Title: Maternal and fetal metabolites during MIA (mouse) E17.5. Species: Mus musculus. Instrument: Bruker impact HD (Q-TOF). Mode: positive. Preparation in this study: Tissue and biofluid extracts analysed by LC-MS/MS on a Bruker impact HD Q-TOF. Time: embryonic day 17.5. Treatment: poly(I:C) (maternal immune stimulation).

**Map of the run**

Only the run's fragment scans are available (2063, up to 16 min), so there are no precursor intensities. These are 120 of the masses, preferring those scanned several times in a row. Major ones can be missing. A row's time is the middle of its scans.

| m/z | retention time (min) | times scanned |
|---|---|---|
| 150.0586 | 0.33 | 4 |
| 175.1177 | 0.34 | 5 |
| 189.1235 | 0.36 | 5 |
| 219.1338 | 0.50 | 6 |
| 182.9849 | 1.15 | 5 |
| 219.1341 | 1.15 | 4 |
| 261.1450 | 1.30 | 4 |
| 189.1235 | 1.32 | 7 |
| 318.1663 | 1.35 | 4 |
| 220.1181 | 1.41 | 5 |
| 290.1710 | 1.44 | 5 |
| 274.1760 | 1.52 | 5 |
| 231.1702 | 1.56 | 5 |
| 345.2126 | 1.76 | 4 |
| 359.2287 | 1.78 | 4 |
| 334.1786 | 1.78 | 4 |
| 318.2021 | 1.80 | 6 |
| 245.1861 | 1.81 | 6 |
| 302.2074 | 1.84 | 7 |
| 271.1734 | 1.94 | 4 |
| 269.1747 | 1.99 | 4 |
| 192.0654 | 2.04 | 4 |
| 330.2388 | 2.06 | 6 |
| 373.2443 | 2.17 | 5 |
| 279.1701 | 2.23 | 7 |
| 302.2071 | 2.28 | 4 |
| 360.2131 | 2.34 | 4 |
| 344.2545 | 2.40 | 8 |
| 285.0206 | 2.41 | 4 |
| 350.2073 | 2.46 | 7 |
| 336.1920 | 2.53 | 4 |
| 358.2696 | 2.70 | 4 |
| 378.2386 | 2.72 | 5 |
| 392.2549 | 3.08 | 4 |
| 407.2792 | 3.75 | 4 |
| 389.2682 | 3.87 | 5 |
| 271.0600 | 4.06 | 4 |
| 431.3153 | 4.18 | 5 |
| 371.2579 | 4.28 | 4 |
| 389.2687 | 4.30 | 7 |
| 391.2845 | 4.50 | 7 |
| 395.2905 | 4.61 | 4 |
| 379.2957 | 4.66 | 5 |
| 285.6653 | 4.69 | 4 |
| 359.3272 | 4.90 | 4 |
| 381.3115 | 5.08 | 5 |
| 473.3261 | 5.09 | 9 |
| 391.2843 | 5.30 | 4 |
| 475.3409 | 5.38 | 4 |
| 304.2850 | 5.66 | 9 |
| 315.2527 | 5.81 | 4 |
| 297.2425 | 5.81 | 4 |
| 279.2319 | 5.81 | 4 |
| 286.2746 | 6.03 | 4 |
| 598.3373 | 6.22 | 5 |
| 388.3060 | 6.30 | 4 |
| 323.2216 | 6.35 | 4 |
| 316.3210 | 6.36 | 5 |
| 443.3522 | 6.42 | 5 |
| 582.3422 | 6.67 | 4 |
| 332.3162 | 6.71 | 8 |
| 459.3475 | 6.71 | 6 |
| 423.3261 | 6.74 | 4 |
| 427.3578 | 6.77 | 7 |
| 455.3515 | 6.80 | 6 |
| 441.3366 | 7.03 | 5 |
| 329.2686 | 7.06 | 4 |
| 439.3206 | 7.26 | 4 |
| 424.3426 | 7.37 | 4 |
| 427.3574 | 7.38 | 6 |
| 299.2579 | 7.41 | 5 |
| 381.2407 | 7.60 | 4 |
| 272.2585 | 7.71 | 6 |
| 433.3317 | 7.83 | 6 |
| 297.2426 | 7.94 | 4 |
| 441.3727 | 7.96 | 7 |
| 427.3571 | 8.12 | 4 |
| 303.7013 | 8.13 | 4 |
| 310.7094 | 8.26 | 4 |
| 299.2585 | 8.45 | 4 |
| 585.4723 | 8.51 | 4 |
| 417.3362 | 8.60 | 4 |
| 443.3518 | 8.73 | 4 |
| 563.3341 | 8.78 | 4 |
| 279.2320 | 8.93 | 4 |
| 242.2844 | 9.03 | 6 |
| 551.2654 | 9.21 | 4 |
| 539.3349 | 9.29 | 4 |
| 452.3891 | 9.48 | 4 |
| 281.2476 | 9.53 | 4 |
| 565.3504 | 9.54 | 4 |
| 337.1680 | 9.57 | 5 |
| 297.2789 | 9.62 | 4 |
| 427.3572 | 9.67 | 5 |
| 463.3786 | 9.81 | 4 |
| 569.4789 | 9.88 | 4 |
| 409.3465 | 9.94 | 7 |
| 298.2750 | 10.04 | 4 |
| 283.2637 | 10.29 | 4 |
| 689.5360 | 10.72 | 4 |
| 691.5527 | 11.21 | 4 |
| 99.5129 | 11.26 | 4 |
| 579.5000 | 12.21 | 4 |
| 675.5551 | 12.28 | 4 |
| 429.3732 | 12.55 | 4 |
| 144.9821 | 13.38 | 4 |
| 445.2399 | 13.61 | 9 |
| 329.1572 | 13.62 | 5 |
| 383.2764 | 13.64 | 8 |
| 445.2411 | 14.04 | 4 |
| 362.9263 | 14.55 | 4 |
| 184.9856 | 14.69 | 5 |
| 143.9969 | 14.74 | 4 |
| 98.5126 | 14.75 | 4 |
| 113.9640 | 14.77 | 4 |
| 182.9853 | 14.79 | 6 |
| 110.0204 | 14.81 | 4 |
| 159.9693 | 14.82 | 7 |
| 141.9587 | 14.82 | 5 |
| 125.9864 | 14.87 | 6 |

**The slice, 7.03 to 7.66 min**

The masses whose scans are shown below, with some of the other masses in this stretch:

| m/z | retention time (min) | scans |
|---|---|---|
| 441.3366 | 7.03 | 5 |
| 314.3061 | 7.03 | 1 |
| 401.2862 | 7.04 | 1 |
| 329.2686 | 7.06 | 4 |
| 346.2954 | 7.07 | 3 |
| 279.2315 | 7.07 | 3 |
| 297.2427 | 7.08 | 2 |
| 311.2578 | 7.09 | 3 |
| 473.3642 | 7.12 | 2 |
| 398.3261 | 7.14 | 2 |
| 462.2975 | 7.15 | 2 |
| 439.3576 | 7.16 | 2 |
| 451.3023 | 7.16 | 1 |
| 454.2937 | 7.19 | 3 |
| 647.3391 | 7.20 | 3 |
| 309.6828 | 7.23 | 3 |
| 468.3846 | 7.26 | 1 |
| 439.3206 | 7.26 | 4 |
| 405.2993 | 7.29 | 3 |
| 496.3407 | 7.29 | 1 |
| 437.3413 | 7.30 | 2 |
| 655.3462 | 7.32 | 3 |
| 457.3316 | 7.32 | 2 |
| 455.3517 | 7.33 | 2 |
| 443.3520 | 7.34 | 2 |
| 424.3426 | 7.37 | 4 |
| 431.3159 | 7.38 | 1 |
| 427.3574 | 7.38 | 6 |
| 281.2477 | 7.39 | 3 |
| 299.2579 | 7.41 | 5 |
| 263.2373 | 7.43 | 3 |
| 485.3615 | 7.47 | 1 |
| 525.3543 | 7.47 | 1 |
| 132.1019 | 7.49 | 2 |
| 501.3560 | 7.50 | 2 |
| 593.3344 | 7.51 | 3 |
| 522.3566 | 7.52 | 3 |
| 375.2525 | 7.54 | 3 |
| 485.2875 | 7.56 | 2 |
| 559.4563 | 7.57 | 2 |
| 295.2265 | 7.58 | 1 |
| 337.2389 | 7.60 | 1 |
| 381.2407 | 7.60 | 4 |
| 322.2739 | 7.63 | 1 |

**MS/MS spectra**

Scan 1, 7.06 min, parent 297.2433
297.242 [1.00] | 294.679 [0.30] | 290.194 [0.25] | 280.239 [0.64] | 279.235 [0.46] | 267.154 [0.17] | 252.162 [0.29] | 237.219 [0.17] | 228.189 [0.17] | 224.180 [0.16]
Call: The ion is C18H33O3+. Much of the strong signal is not assigned to this ion.

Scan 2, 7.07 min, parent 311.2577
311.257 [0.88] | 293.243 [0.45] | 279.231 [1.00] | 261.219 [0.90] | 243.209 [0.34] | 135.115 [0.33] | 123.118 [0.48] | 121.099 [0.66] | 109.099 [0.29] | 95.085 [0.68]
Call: The ion is C19H35O3+. Much of the strong signal is not assigned to this ion.

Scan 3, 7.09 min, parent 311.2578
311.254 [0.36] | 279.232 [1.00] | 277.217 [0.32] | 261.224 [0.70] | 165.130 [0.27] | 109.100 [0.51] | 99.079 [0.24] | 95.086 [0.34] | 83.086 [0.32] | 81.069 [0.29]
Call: The ion is C19H35O3+.
Fragment ions:
- 81.069 C6H9+
- 83.086 C6H11+
- 95.086 C7H11+
- 99.079 C6H11O+
- 277.217 C18H29O2+
- 279.232 C18H31O2+ (CH4O lost)

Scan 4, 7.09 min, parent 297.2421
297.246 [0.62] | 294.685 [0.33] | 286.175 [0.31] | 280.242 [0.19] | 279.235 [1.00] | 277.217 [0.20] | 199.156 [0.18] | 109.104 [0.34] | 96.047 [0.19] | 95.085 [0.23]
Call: No confident formula. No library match.

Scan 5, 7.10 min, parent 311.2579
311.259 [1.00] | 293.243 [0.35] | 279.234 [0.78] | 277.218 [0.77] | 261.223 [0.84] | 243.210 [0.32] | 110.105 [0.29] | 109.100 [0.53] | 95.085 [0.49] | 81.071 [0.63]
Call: The ion is C19H35O3+.

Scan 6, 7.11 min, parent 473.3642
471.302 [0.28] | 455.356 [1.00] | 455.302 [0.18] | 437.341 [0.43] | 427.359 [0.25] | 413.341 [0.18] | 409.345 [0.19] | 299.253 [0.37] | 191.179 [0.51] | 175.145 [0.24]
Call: The ion is C30H49O4+.
Fragment ions:
- 191.179 C14H23+
- 409.345 C29H45O+ (CH2O2 + H2O lost)
- 413.341 C28H45O2+ (C2H4O2 lost)
- 427.359 C29H47O2+ (CH2O2 lost)
- 437.341 C30H45O2+ (2 H2O lost)
- 455.356 C30H47O3+ (H2O lost)
Candidates for C30H48O4 [M+H]+, with the chance of each:
- Echinocystic acid, CC1(C)CCC2(C(=O)O)C(O)CC3(C)C(=CCC4C5(C)CCC(O)C(C)(C)C5CCC43C)C2C1 (0.07)
- Triptotriterpenic acid A, CC1(C(=O)O)CC(O)C2(C)CCC3(C)C(=CCC4C5(C)CCC(O)C(C)(C)C5CCC43C)C2C1 (0.05)
- CC1(C(=O)O)CCC2(C)CCC3(C)C(=CC(O)C4C5(C)CCC(O)C(C)(C)C5CCC43C)C2C1 (0.04)
- other (0.84)

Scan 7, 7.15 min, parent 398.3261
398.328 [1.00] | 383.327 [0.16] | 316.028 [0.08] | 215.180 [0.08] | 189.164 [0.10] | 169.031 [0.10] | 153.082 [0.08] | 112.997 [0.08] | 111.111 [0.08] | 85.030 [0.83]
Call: Ion formula probably C23H44NO4+. Likely class: Fatty Acyls.
Fragment ions:
- 85.030 C4H5O2+
- 189.164 C14H21+
- 215.180 C16H23+
- 398.328 precursor

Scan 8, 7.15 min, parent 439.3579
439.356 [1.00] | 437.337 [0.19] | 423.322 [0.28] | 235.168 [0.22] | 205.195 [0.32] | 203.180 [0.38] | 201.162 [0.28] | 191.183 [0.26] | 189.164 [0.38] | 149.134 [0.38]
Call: The ion is C30H47O2+.

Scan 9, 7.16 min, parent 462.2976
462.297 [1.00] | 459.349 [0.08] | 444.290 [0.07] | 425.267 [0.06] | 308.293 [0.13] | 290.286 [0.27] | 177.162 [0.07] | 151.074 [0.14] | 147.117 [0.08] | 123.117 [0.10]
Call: Ion formula probably C23H45NO6P+. This scan alone may not settle the call.
Fragment ions:
- 123.117 C9H15+
- 147.117 C11H15+
- 151.074 C9H11O2+
- 290.286 C20H36N+ (C3H9O6P lost)
- 308.293 C20H38NO+ (C3H7O5P lost)
- 444.290 C23H43NO5P+ (H2O lost)
- 462.297 precursor

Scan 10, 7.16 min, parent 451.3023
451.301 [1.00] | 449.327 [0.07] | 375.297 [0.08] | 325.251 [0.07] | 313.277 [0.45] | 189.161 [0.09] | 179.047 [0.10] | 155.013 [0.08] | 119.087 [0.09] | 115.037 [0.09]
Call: Small ions: 119.087 C9H11+. No confident formula. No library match.

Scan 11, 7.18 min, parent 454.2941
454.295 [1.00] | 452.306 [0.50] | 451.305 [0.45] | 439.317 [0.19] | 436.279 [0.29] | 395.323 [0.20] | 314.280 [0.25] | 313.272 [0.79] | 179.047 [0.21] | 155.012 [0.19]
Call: LPE 16:0, C21H44NO7P, [M+H]+; lysophosphatidylethanolamine by its class-specific fragments.
Fragment ions:
- 179.047 C6H12O4P+
- 313.272 C19H37O3+ (C2H8NO4P lost)
- 436.279 C21H43NO6P+ (H2O lost)
- 454.295 precursor

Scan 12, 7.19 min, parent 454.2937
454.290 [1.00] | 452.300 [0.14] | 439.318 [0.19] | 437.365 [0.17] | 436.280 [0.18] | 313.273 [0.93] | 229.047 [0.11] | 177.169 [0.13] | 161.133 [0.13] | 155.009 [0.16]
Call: lysophosphatidylethanolamine; LPE 16:0; C21H44NO7P; [M+H]+.
Fragment ions:
- 155.009 C3H8O5P+
- 161.133 C12H17+
- 229.047 C6H14O7P+
- 313.273 C19H37O3+ (C2H8NO4P lost)
- 436.280 C21H43NO6P+ (H2O lost)
- 454.290 precursor

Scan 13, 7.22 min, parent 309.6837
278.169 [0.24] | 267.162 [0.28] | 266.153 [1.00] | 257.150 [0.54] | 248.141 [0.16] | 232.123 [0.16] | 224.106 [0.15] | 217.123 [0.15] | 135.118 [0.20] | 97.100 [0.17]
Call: Small ions: 97.100 C7H13+. No confident formula. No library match.

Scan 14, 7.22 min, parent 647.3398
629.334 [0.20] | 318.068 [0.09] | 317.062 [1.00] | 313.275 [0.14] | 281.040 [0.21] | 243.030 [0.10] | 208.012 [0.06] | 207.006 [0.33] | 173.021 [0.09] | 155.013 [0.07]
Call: Candidate ion formulas, none certain: C28H56O14P+, score 0.17. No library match.

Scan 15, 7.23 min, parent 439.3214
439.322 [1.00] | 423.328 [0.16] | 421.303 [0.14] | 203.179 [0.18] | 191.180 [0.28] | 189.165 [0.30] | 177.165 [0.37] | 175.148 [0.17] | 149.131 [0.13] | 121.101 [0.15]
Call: Ion formula probably C29H43O3+.
Fragment ions:
- 121.101 C9H13+
- 175.148 C13H19+
- 177.165 C13H21+
- 189.165 C14H21+
- 191.180 C14H23+
- 203.179 C15H23+
- 439.322 precursor

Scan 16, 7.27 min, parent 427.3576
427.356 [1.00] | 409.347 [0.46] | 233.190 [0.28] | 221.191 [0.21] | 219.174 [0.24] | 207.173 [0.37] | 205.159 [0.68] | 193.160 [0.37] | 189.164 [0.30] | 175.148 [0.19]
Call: The ion is C29H47O2+. Likely class: Prenol lipids.
Fragment ions:
- 175.148 C13H19+
- 189.164 C14H21+
- 193.160 C13H21O+
- 205.159 C14H21O+
- 207.173 C14H23O+
- 219.174 C15H23O+
- 221.191 C15H25O+
- 233.190 C16H25O+ (C13H22O lost)
- 409.347 C29H45O+ (H2O lost)
- 427.356 precursor

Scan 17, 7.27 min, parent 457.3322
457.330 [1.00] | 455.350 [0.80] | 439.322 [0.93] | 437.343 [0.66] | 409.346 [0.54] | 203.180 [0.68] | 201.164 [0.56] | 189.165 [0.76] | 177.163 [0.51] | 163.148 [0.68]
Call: The ion is C29H45O4+.
Fragment ions:
- 163.148 C12H19+
- 177.163 C13H21+
- 189.165 C14H21+
- 201.164 C15H21+
- 203.180 C15H23+
- 439.322 C29H43O3+ (H2O lost)
- 457.330 precursor

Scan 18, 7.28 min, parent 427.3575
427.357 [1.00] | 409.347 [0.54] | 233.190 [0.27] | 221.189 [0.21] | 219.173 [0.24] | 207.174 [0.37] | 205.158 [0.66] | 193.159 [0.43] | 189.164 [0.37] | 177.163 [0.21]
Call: The ion is C29H47O2+. Likely class: Prenol lipids.
Fragment ions:
- 177.163 C13H21+
- 189.164 C14H21+
- 193.159 C13H21O+
- 205.158 C14H21O+
- 207.174 C14H23O+
- 219.173 C15H23O+
- 221.189 C15H25O+
- 233.190 C16H25O+ (C13H22O lost)
- 409.347 C29H45O+ (H2O lost)
- 427.357 precursor

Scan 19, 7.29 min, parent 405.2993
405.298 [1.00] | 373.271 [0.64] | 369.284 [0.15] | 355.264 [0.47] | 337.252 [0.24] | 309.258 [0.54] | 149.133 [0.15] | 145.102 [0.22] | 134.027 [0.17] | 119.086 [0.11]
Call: Formula C25H40O4, ion [M+H]+. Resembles methyl (3alpha)-3-hydroxy-12-oxocholan-24-oate (O(C)C(=O)CCC(C)C1CCC2C3CCC4CC(O)CCC4(C)C3CC(=O)C12C) but not peak for peak; possibly an isomer.
Fragment ions:
- 119.086 C9H11+
- 145.102 C11H13+
- 149.133 C11H17+
- 309.258 C23H33+
- 337.252 C24H33O+
- 355.264 C24H35O2+
- 373.271 C24H37O3+ (CH4O lost)
- 405.298 precursor

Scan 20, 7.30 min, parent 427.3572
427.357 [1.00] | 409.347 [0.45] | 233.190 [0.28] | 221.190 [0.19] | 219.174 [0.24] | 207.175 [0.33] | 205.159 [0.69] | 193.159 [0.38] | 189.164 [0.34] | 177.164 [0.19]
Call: The ion is C29H47O2+. Likely class: Prenol lipids.
Fragment ions:
- 177.164 C13H21+
- 189.164 C14H21+
- 193.159 C13H21O+
- 205.159 C14H21O+
- 207.175 C14H23O+
- 219.174 C15H23O+
- 221.190 C15H25O+
- 233.190 C16H25O+ (C13H22O lost)
- 409.347 C29H45O+ (H2O lost)
- 427.357 precursor

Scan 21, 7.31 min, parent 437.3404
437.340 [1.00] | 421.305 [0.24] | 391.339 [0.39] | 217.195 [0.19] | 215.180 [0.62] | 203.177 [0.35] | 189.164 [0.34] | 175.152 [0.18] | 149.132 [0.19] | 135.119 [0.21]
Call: The ion is C30H45O2+.
Fragment ions:
- 149.132 C11H17+
- 189.164 C14H21+
- 215.180 C16H23+
- 217.195 C16H25+
- 391.339 C29H43+ (CH2O2 lost)
- 437.340 precursor

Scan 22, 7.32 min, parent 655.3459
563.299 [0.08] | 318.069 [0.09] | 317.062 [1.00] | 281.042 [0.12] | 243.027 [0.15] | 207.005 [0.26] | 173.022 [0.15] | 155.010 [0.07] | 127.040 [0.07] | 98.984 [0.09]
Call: Candidate ion formulas, none certain: C35H52NaO10+, score 0.14. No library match.

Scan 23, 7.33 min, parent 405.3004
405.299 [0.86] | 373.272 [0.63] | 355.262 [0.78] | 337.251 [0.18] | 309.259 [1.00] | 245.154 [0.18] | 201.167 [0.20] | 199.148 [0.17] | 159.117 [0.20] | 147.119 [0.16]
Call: C25H40O4, [M+H]+: methyl (3alpha)-3-hydroxy-12-oxocholan-24-oate or an isomer (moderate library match). COC(=O)CCC(C)C1CCC2C3CCC4CC(O)CCC4(C)C3CC(=O)C12C. Belongs to Lipids and lipid-like molecules / Steroids and steroid derivatives.
Fragment ions:
- 159.117 C12H15+
- 199.148 C15H19+
- 245.154 C16H21O2+ (C9H20O2 lost)
- 309.259 C23H33+
- 337.251 C24H33O+
- 355.262 C24H35O2+
- 373.272 C24H37O3+ (CH4O lost)
- 405.299 precursor

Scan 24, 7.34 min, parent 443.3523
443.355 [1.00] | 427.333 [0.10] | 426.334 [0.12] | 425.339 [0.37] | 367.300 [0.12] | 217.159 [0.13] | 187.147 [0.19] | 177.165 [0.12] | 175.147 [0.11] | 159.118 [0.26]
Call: The ion is C29H47O3+.
Fragment ions:
- 159.118 C12H15+
- 175.147 C13H19+
- 177.165 C13H21+
- 187.147 C14H19+
- 217.159 C15H21O+
- 367.300 C26H39O+ (C3H8O2 lost)
- 425.339 C29H45O2+ (H2O lost)
- 443.355 precursor

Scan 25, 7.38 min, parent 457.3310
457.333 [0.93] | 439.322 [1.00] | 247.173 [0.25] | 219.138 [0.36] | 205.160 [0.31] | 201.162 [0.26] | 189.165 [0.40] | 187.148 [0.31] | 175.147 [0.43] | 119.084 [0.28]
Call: The ion is C29H45O4+.
Fragment ions:
- 175.147 C13H19+
- 187.148 C14H19+
- 189.165 C14H21+
- 205.160 C14H21O+
- 219.138 C14H19O2+
- 439.322 C29H43O3+ (H2O lost)
- 457.333 precursor

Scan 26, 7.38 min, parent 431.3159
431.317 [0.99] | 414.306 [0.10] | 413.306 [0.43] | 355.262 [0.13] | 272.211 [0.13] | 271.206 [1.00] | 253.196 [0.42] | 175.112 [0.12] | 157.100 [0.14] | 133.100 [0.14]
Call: Ion C27H43O4+, likely [M+H]+ of C27H42O4; structure open. Likely class: Steroids and steroid derivatives.
Fragment ions:
- 133.100 C10H13+
- 175.112 C12H15O+
- 253.196 C19H25+ (C8H18O4 lost)
- 271.206 C19H27O+ (C8H16O3 lost)
- 355.262 C24H35O2+ (C3H8O2 lost)
- 413.306 C27H41O3+ (H2O lost)
- 431.317 precursor

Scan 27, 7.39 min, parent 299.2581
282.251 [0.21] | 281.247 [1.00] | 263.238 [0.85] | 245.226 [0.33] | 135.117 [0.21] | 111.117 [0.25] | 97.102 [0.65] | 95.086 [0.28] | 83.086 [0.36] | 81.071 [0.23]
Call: The ion is C18H35O3+.
Fragment ions:
- 81.071 C6H9+
- 83.086 C6H11+
- 95.086 C7H11+
- 97.102 C7H13+
- 111.117 C8H15+ (C10H20O3 lost)
- 135.117 C10H15+
- 245.226 C18H29+ (3 H2O lost)
- 263.238 C18H31O+ (2 H2O lost)
- 281.247 C18H33O2+ (H2O lost)

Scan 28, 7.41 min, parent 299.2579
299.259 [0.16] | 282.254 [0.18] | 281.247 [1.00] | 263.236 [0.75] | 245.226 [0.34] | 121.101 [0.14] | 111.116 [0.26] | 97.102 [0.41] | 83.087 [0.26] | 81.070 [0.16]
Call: The ion is C18H35O3+.
Fragment ions:
- 81.070 C6H9+
- 83.087 C6H11+
- 97.102 C7H13+
- 111.116 C8H15+ (C10H20O3 lost)
- 121.101 C9H13+
- 245.226 C18H29+ (3 H2O lost)
- 263.236 C18H31O+ (2 H2O lost)
- 281.247 C18H33O2+ (H2O lost)
- 299.259 precursor

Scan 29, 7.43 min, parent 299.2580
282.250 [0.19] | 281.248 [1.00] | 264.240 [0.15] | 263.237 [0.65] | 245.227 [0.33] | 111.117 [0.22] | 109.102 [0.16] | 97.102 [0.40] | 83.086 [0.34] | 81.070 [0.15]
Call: The ion is C18H35O3+.
Fragment ions:
- 81.070 C6H9+
- 83.086 C6H11+
- 97.102 C7H13+
- 109.102 C8H13+ (C10H22O3 lost)
- 111.117 C8H15+ (C10H20O3 lost)
- 245.227 C18H29+ (3 H2O lost)
- 263.237 C18H31O+ (2 H2O lost)
- 281.248 C18H33O2+ (H2O lost)

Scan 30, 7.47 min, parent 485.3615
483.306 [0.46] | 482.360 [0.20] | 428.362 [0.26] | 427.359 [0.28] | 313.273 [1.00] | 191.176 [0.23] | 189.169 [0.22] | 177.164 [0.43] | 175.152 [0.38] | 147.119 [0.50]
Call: Ion formula probably C31H49O4+. Much of the strong signal is not assigned to this ion.

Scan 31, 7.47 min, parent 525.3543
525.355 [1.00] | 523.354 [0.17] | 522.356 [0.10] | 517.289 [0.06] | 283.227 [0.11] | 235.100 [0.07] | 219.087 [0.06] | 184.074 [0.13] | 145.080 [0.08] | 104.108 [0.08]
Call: Small ions: 104.108 C5H14NO+. Possible markers: 104.108 (choline). No confident formula. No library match.

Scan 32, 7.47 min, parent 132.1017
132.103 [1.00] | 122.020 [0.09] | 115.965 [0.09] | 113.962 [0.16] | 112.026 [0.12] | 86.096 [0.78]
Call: Ion C6H14NO2+, likely [M+H]+ of C6H13NO2; structure open. Likely class: Carboxylic acids and derivatives.
Fragment ions:
- 86.096 C5H12N+ (CH2O2 lost)
- 132.103 precursor
Candidates for C6H13NO2 [M+H]+, with the chance of each:
- Isoleucine, CCC(C)C(N)C(=O)O (0.23)
- Leucine, CC(C)CC(N)C(=O)O (0.04)
- other (0.73)

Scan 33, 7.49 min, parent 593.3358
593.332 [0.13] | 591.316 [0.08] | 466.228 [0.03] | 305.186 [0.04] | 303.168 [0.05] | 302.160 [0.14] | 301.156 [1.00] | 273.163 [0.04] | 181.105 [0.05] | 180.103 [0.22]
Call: Ion C33H45N4O6+, likely [M+H]+ of C33H44N4O6; structure open.
Fragment ions:
- 180.103 C10H14NO2+
- 273.163 C21H21+
- 301.156 C17H21N2O3+
- 305.186 C17H25N2O3+
- 593.332 precursor
Candidates for C33H44N4O6 [M+H]+, with the chance of each:
- Urobilinogen, CCC1=C(C)C(Cc2[nH]c(Cc3[nH]c(CC4NC(=O)C(C)=C4CC)c(C)c3CCC(=O)O)c(CCC(=O)O)c2C)NC1=O (0.45)
- other (0.55)

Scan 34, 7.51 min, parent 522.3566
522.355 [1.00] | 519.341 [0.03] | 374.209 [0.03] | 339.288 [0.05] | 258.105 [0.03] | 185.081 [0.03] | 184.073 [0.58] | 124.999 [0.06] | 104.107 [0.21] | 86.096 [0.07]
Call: [M+H]+ of LPC 18:1, C26H52NO7P (rule-based lipid annotation). Double-bond position and branching are not determined.
Fragment ions:
- 86.096 C5H12N+
- 104.107 C5H14NO+
- 124.999 C2H6O4P+
- 184.073 C5H15NO4P+
- 185.081 C9H13O4+
- 339.288 C21H39O3+ (C5H14NO4P lost)
- 522.355 precursor

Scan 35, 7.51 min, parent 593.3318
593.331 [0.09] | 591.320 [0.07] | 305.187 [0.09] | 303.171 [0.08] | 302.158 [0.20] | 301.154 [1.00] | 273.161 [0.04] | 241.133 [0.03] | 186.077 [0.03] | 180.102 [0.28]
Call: Ion C33H45N4O6+, likely [M+H]+ of C33H44N4O6; structure open. Likely class: Tetrapyrroles and derivatives.
Fragment ions:
- 180.102 C10H14NO2+
- 301.154 C17H21N2O3+
- 303.171 C17H23N2O3+
- 305.187 C17H25N2O3+
- 593.331 precursor
Candidates for C33H44N4O6 [M+H]+, with the chance of each:
- Urobilinogen, CCC1=C(C)C(Cc2[nH]c(Cc3[nH]c(CC4NC(=O)C(C)=C4CC)c(C)c3CCC(=O)O)c(CCC(=O)O)c2C)NC1=O (0.45)
- other (0.55)

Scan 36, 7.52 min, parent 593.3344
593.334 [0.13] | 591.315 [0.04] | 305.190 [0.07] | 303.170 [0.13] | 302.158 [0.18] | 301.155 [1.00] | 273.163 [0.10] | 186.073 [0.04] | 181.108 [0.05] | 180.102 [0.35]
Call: Ion C33H45N4O6+, likely [M+H]+ of C33H44N4O6; structure open. Likely class: Tetrapyrroles and derivatives.
Fragment ions:
- 180.102 C10H14NO2+
- 273.163 C21H21+
- 301.155 C17H21N2O3+
- 303.170 C17H23N2O3+
- 305.190 C22H25O+
- 593.334 precursor
Candidates for C33H44N4O6 [M+H]+, with the chance of each:
- Urobilinogen, CCC1=C(C)C(Cc2[nH]c(Cc3[nH]c(CC4NC(=O)C(C)=C4CC)c(C)c3CCC(=O)O)c(CCC(=O)O)c2C)NC1=O (0.45)
- other (0.55)

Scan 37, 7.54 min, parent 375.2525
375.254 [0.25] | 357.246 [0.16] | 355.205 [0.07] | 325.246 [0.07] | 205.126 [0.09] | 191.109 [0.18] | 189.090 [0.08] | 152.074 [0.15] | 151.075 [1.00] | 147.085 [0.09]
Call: The ion is C23H35O4+.
Fragment ions:
- 151.075 C9H11O2+
- 189.090 C12H13O2+ (C11H22O2 lost)
- 375.254 precursor

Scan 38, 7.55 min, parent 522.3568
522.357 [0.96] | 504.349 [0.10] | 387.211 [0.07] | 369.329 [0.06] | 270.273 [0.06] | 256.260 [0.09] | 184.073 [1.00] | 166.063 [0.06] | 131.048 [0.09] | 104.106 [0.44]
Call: Fragments are those of a lysophosphatidylcholine. Mass fits LPC 18:1, C26H52NO7P, as [M+H]+. Double-bond position and branching are not determined.
Fragment ions:
- 104.106 C5H14NO+
- 131.048 C9H7O+
- 166.063 C5H13NO3P+
- 184.073 C5H15NO4P+
- 504.349 C26H51NO6P+ (H2O lost)
- 522.357 precursor

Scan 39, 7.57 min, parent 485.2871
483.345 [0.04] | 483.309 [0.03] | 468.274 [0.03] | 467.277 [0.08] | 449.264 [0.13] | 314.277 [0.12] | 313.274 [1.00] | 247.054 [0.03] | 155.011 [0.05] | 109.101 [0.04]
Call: Level 3: C22H45O9P | [M+H]+ | LPG 16:0 or isomer. The spectrum gives chain length, not branching or attachment site. Belongs to lysophosphatidylglycerol.
Fragment ions:
- 109.101 C8H13+
- 155.011 C3H8O5P+
- 313.274 C19H37O3+ (C3H9O6P lost)
- 449.264 C22H42O7P+ (2 H2O lost)

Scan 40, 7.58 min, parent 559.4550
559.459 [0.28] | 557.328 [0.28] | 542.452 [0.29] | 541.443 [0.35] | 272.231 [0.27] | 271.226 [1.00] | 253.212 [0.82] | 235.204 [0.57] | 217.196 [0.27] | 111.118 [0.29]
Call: Ion formula probably C32H63O7+. Much of the strong signal is not assigned to this ion.

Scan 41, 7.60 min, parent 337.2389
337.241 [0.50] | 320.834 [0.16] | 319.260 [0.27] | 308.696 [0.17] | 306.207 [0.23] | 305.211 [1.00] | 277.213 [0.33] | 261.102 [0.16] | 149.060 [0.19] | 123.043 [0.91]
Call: Precursor loses CH4O to 305.211. No confident formula. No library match.

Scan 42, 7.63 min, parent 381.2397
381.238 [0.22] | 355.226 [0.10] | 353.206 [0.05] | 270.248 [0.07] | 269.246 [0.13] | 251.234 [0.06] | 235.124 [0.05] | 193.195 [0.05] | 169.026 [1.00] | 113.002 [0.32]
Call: Ion C18H38O6P+, likely [M+H]+ of C18H37O6P; structure open.
Fragment ions:
- 169.026 C4H10O5P+
- 193.195 C14H25+
- 269.246 C17H33O2+ (CH5O4P lost)
- 355.226 C16H36O6P+ (C2H2 lost)
- 381.238 precursor
Candidates, with the chance of each:
- C=CCOCC(COCCCCCCCCCCC)OCP(=O)(O)O as [M+H]+ (0.20)
- Tri(butoxyethyl)phosphate, CCCCOCCOP(=O)(OCCOCCCC)OCCOCCCC as [M+H-H2O]+ (0.06)
- 3-[hydroxy(methoxy)phosphoryl]oxypropyl tetradecanoate, CCCCCCCCCCCCCC(=O)OCCCOP(=O)(O)OC as [M+H]+ (0.04)
- other (0.70)

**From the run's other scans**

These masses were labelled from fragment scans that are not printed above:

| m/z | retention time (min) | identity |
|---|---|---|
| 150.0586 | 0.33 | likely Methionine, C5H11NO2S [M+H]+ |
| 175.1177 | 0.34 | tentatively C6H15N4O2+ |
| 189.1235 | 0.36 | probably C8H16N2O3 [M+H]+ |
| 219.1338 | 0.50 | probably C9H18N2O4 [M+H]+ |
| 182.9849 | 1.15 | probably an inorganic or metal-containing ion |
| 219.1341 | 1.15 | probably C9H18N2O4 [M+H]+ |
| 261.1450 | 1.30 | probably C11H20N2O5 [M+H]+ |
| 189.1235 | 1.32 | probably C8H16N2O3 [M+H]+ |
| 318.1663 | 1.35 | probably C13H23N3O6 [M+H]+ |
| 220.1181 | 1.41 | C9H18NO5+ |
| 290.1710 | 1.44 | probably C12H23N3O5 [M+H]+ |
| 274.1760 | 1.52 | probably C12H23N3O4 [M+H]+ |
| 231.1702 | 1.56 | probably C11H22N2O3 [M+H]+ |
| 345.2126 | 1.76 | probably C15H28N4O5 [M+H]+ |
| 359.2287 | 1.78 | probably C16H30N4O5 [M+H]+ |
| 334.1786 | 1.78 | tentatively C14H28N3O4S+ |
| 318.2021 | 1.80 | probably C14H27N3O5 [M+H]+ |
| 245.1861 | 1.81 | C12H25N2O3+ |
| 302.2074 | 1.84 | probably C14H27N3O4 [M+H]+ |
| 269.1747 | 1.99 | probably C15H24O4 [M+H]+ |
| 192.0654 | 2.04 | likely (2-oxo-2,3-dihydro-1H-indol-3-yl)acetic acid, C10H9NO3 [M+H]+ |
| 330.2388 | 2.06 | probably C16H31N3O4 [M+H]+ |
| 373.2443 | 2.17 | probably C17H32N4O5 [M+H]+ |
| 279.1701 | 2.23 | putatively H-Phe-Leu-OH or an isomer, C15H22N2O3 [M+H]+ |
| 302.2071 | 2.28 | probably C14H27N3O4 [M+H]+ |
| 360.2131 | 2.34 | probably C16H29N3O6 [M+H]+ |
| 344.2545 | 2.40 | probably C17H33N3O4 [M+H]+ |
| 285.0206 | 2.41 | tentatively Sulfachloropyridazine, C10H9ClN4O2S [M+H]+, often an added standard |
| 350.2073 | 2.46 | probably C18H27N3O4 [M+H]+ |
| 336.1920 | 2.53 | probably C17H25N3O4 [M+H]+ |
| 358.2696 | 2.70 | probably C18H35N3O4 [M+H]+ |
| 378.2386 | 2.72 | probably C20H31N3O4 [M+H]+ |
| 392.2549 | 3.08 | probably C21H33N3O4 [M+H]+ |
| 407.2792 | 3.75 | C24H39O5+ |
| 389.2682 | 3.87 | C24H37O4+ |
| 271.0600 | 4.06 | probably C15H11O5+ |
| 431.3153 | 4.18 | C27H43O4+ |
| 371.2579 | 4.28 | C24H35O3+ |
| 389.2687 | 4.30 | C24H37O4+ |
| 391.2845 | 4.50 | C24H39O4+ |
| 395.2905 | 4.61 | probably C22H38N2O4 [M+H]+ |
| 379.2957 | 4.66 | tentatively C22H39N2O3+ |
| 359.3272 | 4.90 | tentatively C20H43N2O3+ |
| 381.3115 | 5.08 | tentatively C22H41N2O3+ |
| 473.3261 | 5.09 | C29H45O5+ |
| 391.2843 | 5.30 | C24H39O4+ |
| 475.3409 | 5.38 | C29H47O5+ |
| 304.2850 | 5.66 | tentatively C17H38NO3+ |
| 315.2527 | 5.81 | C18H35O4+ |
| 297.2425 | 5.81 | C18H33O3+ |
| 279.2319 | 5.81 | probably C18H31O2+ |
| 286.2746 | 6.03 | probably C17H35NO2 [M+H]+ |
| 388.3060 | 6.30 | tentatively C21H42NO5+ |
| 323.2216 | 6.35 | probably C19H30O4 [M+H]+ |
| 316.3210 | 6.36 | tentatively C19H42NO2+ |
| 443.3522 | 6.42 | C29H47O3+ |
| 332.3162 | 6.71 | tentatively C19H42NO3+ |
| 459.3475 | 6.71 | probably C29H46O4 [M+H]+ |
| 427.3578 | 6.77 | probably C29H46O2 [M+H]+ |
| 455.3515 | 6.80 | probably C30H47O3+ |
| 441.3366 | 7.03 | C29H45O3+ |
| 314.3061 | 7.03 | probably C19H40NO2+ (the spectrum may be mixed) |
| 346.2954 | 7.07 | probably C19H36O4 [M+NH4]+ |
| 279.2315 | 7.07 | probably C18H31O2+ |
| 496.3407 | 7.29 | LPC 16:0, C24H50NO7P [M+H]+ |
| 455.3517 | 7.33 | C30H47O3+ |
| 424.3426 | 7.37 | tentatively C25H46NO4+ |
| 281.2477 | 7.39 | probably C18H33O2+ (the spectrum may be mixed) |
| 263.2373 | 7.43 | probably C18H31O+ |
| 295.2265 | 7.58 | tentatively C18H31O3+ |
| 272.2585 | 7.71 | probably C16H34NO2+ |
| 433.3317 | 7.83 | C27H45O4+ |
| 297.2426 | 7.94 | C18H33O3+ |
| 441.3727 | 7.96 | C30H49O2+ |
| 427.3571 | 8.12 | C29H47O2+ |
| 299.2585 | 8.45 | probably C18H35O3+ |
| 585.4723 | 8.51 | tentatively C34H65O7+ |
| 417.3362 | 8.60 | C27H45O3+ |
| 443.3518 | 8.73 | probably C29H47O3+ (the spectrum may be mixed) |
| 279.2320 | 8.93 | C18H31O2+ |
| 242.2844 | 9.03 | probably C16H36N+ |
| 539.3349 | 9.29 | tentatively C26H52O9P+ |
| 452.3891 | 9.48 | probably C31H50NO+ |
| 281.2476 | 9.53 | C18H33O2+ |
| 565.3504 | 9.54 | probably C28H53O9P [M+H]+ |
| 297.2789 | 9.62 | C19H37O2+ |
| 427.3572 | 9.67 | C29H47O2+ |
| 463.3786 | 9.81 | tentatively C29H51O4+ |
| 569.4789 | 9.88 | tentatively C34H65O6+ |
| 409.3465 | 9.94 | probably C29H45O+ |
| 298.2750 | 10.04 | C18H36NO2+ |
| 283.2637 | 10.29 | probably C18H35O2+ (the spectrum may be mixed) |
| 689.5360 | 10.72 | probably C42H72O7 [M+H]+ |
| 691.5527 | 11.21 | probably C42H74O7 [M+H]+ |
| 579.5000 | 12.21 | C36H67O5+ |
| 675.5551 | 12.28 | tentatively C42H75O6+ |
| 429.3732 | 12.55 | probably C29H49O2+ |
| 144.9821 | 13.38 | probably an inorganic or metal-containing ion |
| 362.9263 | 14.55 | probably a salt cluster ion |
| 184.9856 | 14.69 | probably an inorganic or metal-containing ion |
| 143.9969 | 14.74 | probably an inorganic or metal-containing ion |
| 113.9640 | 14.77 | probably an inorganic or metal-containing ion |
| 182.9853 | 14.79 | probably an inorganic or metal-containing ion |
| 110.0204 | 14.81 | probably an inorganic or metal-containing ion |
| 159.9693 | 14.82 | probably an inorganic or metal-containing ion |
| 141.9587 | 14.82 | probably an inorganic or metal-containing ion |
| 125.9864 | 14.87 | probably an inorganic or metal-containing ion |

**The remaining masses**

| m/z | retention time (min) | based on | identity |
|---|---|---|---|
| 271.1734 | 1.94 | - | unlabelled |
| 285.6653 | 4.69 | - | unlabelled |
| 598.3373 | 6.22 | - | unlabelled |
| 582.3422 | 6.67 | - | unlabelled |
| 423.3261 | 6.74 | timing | probably [M+H-2H2O]+ of the molecule that gives 459.3475 (C29H46O4) |
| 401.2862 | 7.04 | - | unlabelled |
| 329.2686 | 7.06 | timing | probably [M+H]+ of the molecule that gives 346.2954 (C19H36O4) |
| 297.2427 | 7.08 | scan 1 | probably C18H33O3+ (the spectrum may be mixed) |
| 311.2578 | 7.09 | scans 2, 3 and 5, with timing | probably [M+H-H2O]+ of the molecule that gives 346.2954 (C19H36O4) |
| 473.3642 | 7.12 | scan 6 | C30H49O4+ |
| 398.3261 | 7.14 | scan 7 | tentatively C23H44NO4+ |
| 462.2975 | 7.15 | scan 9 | tentatively C23H45NO6P+ |
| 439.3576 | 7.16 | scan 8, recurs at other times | probably C30H47O2+ (perhaps background, or a peak's tail) |
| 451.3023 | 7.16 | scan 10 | unlabelled |
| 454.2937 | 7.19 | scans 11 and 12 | LPE 16:0, C21H44NO7P [M+H]+ |
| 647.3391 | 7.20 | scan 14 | unlabelled |
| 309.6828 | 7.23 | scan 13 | unlabelled |
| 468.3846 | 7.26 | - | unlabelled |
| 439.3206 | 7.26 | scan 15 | tentatively C29H43O3+ |
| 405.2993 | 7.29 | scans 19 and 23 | tentatively methyl (3alpha)-3-hydroxy-12-oxocholan-24-oate or an isomer, C25H40O4 [M+H]+ |
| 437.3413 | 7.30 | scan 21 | C30H45O2+ |
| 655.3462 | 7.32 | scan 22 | unlabelled |
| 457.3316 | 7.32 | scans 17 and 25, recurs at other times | C29H45O4+ (perhaps background, or a peak's tail) |
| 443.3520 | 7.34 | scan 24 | C29H47O3+ |
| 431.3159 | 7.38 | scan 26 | probably C27H42O4 [M+H]+ |
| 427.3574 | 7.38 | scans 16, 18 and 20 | C29H47O2+ |
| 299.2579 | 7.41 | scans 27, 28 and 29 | C18H35O3+ |
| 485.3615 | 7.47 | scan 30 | tentatively C31H49O4+ (the spectrum may be mixed) |
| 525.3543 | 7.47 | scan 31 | unlabelled |
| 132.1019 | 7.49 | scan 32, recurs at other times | probably C6H13NO2 [M+H]+ (perhaps background, or a peak's tail) |
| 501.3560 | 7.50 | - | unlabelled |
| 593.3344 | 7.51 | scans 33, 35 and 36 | probably C33H44N4O6 [M+H]+ |
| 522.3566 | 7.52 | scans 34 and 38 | LPC 18:1, C26H52NO7P [M+H]+ |
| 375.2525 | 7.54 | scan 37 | C23H35O4+ |
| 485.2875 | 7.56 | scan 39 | tentatively LPG 16:0 or an isomer, C22H45O9P [M+H]+ |
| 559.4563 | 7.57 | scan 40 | tentatively C32H63O7+ (the spectrum may be mixed) |
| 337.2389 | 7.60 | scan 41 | unlabelled |
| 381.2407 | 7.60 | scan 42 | probably C18H37O6P [M+H]+ |
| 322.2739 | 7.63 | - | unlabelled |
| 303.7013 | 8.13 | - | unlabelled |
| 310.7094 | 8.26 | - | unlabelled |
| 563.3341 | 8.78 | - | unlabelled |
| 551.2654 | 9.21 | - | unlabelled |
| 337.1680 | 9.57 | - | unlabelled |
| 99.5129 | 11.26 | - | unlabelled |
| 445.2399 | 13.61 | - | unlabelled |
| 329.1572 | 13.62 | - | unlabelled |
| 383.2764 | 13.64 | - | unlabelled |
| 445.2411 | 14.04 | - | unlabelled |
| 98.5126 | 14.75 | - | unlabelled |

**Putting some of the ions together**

- At 6.71 min, 2 masses probably come from one molecule, C29H46O4: 459.3475 [M+H]+ and 423.3261 [M+H-2H2O]+.
- At 7.07 min, 3 masses probably come from one molecule, C19H36O4: 346.2954 [M+NH4]+, 329.2686 [M+H]+ and 311.2578 [M+H-H2O]+.